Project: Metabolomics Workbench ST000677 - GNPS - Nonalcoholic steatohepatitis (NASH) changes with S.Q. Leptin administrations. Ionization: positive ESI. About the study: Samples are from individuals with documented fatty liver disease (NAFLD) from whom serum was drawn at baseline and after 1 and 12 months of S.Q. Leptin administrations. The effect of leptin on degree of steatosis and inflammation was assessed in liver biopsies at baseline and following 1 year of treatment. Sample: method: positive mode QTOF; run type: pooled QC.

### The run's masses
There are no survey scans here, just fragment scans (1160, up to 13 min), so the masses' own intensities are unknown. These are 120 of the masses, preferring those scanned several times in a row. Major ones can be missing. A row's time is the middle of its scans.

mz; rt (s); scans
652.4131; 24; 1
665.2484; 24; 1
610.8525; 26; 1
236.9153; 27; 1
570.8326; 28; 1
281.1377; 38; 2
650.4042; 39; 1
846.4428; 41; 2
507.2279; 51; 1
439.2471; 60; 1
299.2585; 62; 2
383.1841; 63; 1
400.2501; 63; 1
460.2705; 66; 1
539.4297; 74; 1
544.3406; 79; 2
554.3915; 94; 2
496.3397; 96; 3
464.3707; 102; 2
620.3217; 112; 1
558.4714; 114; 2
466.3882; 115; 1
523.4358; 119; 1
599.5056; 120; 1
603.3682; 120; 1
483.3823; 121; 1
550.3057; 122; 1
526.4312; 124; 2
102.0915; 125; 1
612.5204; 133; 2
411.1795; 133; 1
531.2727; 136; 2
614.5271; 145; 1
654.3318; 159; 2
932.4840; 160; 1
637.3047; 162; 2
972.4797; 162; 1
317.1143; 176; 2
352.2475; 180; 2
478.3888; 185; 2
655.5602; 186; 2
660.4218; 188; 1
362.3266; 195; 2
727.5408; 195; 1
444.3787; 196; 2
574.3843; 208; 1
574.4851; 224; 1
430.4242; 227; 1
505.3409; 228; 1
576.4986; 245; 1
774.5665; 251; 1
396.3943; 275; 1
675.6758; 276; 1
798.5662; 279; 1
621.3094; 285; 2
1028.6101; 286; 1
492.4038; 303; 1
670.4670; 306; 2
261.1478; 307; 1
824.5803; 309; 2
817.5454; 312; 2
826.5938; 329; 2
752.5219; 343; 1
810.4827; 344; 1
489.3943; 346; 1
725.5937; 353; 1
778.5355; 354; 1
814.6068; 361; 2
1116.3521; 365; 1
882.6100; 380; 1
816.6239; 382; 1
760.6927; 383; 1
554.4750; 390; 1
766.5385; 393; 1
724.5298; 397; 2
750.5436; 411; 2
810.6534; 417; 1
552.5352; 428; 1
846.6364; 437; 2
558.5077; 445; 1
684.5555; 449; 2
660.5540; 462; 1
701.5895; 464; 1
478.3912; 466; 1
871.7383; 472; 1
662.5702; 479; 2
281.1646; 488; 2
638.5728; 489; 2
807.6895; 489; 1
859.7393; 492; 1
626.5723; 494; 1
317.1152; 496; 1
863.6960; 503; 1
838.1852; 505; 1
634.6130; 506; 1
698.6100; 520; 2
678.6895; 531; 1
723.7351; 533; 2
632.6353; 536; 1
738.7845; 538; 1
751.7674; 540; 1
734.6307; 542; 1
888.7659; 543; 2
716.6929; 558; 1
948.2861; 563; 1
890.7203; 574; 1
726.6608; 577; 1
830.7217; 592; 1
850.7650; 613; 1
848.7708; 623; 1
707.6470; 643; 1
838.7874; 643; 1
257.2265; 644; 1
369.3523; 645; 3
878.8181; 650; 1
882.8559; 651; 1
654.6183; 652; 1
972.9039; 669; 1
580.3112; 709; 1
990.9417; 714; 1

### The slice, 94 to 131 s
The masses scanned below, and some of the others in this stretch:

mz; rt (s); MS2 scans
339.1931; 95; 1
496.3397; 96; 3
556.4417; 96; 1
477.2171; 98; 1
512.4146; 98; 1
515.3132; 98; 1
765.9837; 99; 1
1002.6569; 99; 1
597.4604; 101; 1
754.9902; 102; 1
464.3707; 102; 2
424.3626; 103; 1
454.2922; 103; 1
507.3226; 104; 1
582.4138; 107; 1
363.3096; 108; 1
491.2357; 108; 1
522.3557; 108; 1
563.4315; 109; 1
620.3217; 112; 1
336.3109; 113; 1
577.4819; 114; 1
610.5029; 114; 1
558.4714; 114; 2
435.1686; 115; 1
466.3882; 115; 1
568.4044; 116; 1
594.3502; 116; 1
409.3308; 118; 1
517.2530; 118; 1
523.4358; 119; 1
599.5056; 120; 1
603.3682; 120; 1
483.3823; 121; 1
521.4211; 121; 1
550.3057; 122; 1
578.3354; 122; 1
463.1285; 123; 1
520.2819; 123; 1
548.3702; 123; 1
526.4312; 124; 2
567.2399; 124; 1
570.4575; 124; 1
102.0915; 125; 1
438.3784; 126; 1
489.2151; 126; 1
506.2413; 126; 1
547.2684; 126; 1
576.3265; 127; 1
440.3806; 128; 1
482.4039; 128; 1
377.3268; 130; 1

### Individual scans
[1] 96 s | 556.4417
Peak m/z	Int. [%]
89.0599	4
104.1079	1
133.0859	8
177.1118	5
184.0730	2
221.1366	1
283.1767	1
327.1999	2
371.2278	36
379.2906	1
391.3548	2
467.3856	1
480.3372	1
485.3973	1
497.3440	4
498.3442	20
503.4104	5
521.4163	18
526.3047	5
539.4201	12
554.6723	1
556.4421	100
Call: [M+NH4]+ of C28H58O9; a weak lead is Octaethylene glycol monododecyl ether, CCCCCCCCCCCCOCCOCCOCCOCCOCCOCCOCCOCCO or something close to it.

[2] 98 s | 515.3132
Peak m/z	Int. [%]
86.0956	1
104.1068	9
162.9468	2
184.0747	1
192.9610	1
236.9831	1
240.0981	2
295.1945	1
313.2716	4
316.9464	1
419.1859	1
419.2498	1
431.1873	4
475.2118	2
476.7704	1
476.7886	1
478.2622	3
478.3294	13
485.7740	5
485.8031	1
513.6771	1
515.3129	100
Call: By mass alone: 104.1068 C5H14NO+, 86.0956 C5H12N+. Commonly read as 104.1068 (choline), though other structures fit. No confident formula. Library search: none.

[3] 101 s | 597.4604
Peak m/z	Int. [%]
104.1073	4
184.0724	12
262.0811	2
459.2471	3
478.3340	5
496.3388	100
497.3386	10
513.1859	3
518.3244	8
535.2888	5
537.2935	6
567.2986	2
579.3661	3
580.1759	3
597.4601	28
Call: Candidate ion formulas, none certain: C30H66N2O7P+, score 0.09. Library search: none.

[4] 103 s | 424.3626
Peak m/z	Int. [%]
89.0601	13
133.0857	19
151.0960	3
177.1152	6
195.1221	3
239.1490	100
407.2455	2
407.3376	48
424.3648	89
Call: Likely Laureth-5, CCCCCCCCCCCCOCCOCCOCCOCCOCCO or a close isomer (C22H46O6, [M+NH4]+). Confidence 0.78. Class: Organooxygen compounds.
Peak assignments:
239.1490: C10H23O6+
407.3376: C22H47O6+ loss of NH3
424.3648: precursor

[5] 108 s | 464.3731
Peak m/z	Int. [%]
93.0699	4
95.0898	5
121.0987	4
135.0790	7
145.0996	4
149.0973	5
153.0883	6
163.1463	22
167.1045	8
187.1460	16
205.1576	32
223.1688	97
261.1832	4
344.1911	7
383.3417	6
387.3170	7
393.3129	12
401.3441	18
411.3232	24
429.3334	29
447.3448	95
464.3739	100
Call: Ion C28H50NO4+, likely [M+NH4]+ of C28H46O4; structure open. Confidence 0.77.
Peak assignments:
93.0699: C7H9+
205.1576: C14H21O+
223.1688: C14H23O2+
261.1832: C17H25O2+
393.3129: C28H41O+
411.3232: C28H43O2+ loss of 2 H2O + NH3
429.3334: C28H45O3+ loss of H2O + NH3
447.3448: C28H47O4+ loss of NH3
464.3739: precursor

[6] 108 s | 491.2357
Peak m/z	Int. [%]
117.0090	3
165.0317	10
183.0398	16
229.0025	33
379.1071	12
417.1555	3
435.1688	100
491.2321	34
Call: Best ion formula, uncertain: C23H41O7P2+. Confidence 0.59. Class: Benzene and substituted derivatives.
Peak assignments:
165.0317: C5H10O4P+
229.0025: C5H11O6P2+
379.1071: C15H25O7P2+
435.1688: C19H33O7P2+ loss of C4H8
491.2321: precursor

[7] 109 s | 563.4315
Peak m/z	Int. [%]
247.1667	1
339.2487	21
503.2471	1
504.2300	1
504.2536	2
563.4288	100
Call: Best ion formula, uncertain: C32H60NaO6+. Confidence 0.69.
Peak assignments:
247.1667: C14H24NaO2+
339.2487: C18H36NaO4+
563.4288: precursor

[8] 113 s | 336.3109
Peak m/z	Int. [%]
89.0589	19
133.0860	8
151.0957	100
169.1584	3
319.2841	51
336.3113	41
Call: [M+NH4]+ of C18H38O4; a weak lead is Triethylene Glycol Monododecyl Ether, CCCCCCCCCCCCOCCOCCOCCO or something close to it. Confidence 0.70.
Peak assignments:
151.0957: C6H15O4+
319.2841: C18H39O4+ loss of NH3
336.3113: precursor

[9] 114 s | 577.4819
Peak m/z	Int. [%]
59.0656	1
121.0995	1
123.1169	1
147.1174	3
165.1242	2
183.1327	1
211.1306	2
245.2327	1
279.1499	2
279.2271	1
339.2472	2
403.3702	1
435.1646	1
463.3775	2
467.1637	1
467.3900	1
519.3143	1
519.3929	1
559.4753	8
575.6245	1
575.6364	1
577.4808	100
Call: Best ion formula, uncertain: C36H65O5+.

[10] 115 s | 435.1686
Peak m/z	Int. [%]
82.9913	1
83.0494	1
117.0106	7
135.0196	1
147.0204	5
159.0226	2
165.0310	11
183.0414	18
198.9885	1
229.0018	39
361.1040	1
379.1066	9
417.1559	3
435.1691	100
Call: Ion C19H33O7P2+, likely [M+H]+ of C19H32O7P2; structure open. Confidence 0.81.
Peak assignments:
147.0204: C5H8O3P+
165.0310: C5H10O4P+
229.0018: C5H11O6P2+
379.1066: C15H25O7P2+ loss of C4H8
435.1691: precursor
Ranked candidates for C19H32O7P2 [M+H]+:
CC(C)(C)c1ccc(OP2OCC(CO)(COP(O)O)CO2)c(C(C)(C)C)c1 (in silico) 18%
something else 82%

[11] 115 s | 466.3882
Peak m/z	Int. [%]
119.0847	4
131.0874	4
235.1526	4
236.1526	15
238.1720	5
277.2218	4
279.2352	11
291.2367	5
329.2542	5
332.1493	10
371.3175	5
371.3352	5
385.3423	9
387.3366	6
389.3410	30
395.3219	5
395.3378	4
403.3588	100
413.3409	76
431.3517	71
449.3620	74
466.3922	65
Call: Losses from the precursor: NH3 to 449.3620, H2O + NH3 to 431.3517. No confident formula. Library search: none.

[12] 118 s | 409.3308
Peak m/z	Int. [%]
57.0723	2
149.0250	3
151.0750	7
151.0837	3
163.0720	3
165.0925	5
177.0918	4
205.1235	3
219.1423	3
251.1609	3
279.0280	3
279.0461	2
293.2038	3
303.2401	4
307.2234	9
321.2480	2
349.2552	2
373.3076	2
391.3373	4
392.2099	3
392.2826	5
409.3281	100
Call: Losses from the precursor: 2 H2O to 373.3076. No confident formula. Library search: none.

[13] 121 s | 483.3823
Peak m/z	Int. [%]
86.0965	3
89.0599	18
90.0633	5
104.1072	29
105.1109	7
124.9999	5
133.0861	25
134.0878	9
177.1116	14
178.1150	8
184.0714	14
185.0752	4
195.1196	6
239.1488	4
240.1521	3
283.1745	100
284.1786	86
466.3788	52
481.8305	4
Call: By mass alone: 133.0861 C6H13O3+, 104.1072 C5H14NO+, 89.0599 C4H9O2+. Commonly read as 133.0861 (polyethylene glycol unit), 104.1072 (choline), 89.0599 (polyethylene glycol unit), though other structures fit. No confident formula. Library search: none.

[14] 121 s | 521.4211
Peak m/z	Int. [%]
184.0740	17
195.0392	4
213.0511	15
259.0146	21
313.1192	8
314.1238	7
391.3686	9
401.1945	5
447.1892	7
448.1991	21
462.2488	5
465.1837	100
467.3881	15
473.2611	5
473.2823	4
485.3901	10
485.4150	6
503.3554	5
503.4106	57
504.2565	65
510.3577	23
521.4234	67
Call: Losses from the precursor: H2O to 503.4106, 3 H2O to 467.3881. No confident formula. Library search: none.

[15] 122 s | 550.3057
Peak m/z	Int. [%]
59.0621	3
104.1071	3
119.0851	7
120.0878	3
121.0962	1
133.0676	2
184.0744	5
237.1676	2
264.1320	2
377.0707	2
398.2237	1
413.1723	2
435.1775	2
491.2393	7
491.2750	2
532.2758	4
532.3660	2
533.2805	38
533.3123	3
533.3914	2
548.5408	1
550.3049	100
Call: By mass alone: 119.0851 C9H11+, 104.1071 C5H14NO+. No confident formula. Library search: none.

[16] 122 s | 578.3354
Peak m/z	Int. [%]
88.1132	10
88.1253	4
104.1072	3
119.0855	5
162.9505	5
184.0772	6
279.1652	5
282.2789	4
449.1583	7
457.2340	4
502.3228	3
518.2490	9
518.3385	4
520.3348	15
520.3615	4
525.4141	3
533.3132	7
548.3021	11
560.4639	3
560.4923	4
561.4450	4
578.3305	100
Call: Losses from the precursor: CH3NO to 533.3132. By mass alone: 119.0855 C9H11+, 104.1072 C5H14NO+. Commonly read as 104.1072 (choline), though other structures fit. No confident formula. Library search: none.

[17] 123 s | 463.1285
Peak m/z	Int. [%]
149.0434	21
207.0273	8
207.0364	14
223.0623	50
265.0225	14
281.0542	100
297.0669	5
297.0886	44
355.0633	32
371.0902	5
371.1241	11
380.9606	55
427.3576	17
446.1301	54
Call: Tentatively O=C(O)c1cccc(NC(=O)C2CC(S)CN2C(=O)OCc2ccc([N+](=O)[O-])cc2)c1 (C20H19N3O7S, [M+NH4]+). Confidence 0.57.
Peak assignments:
149.0434: C5H9O5+
207.0364: C4H7N4O6+
265.0225: C6H9N4O6S+
297.0886: C13H17N2O4S+
371.0902: C15H19N2O7S+ loss of C5H4N2
371.1241: C19H19N2O6+ loss of CH4N2OS

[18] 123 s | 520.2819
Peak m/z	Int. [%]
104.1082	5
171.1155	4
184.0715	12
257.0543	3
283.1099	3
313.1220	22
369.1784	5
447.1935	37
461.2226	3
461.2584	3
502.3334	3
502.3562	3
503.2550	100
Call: Losses from the precursor: NH3 to 503.2550. Candidate ion formulas, none certain: C27H42N3O5S+, score 0.24. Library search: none.

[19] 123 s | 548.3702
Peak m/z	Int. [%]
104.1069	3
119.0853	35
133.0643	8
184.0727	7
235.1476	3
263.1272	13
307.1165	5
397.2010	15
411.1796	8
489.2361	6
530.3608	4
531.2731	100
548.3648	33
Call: The ion is C28H55NO7P+.

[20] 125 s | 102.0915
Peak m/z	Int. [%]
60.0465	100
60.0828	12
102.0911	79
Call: Best ion formula, uncertain: C5H12NO+.

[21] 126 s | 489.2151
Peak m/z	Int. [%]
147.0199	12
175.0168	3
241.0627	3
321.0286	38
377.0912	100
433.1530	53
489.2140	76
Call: Best ion formula, uncertain: C23H39O7P2+. Another ion of the same compound would help confirm this. Confidence 0.63.
Peak assignments:
147.0199: C5H8O3P+
321.0286: C11H15O7P2+
377.0912: C15H23O7P2+
433.1530: C19H31O7P2+ loss of C4H8
489.2140: precursor

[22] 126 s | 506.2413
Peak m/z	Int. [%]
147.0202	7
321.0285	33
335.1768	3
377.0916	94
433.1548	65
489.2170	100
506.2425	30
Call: Ion C23H42NO7P2+, likely [M+NH4]+ of C23H38O7P2; structure open. Confidence 0.81.
Peak assignments:
147.0202: C5H8O3P+
321.0285: C11H15O7P2+
377.0916: C15H23O7P2+
433.1548: C19H31O7P2+ loss of C4H11N
489.2170: C23H39O7P2+ loss of NH3
506.2425: precursor
Ranked candidates for C23H38O7P2 [M+NH4]+:
CC(C)(C)c1cc(C(C)(C)C)c(OP2OCC3(CO2)COP(=O)(O)OC3)c(C(C)(C)C)c1 (in silico) 18%
something else 82%

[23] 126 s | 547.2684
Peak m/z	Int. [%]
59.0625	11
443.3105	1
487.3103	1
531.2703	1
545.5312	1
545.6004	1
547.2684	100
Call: Best ion formula, uncertain: C25H45N2O7P2+. Another ion of the same compound would help confirm this.

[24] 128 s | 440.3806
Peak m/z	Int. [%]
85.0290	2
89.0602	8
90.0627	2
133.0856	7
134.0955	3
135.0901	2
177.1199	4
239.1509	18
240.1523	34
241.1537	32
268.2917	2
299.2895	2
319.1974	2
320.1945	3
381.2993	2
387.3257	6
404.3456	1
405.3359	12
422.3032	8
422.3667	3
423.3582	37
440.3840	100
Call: By mass alone: 134.0955 C9H12N+, 133.0856 C6H13O3+, 89.0602 C4H9O2+. Commonly read as 133.0856 (polyethylene glycol unit), 89.0602 (polyethylene glycol unit), though other structures fit. No confident formula. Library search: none.

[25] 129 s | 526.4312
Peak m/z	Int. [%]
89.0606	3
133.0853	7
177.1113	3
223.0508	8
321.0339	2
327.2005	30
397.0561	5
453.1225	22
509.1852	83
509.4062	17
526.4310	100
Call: Ion C27H60NO8+, likely [M+NH4]+ of C27H56O8; structure open.

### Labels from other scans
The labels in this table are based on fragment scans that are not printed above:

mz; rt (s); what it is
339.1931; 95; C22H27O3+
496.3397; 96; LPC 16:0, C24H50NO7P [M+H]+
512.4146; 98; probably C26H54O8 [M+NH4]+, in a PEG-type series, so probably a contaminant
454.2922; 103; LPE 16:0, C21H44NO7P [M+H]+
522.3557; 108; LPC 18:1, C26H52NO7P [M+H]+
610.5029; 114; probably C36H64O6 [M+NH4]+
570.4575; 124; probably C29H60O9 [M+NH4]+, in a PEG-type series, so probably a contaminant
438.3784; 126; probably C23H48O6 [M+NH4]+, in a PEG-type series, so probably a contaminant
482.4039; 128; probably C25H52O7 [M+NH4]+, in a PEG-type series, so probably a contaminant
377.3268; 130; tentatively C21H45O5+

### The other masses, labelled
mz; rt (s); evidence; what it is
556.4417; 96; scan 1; tentatively Octaethylene glycol monododecyl ether or an isomer, C28H58O9 [M+NH4]+, usually a lab contaminant
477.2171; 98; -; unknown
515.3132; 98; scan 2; unknown
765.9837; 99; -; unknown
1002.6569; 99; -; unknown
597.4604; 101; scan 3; unknown
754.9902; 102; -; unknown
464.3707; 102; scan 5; probably C28H46O4 [M+NH4]+
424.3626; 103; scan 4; likely Laureth-5 or an isomer, C22H46O6 [M+NH4]+, usually a lab contaminant
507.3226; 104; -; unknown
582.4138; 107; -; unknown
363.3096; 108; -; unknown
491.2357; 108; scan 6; tentatively C23H41O7P2+
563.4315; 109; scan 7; tentatively C32H60NaO6+
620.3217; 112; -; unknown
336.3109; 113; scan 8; tentatively Triethylene Glycol Monododecyl Ether or an isomer, C18H38O4 [M+NH4]+, usually a lab contaminant
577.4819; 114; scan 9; tentatively C36H65O5+
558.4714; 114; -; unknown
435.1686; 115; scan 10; probably C19H32O7P2 [M+H]+
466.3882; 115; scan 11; unknown
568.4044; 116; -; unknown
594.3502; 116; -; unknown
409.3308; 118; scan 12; unknown
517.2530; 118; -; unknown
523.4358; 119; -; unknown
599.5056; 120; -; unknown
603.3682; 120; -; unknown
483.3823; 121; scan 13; unknown
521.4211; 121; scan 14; unknown
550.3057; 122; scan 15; unknown
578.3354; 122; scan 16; unknown
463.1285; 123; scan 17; tentatively O=C(O)c1cccc(NC(=O)C2CC(S)CN2C(=O)OCc2ccc([N+](=O)[O-])cc2)c1, C20H19N3O7S [M+NH4]+
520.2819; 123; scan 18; unknown
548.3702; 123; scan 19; probably C28H55NO7P+
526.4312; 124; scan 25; probably C27H56O8 [M+NH4]+, in a PEG-type series, so probably a contaminant
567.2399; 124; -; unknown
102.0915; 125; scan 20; tentatively C5H12NO+
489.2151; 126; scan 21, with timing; probably [M+H]+ of the molecule that gives 506.2413 (C23H38O7P2)
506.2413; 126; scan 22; probably C23H38O7P2 [M+NH4]+
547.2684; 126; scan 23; tentatively C25H45N2O7P2+
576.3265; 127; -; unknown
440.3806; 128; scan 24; unknown

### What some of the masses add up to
- At 126 s, 2 masses probably come from one molecule, C23H38O7P2: 506.2413 [M+NH4]+ and 489.2151 [M+H]+.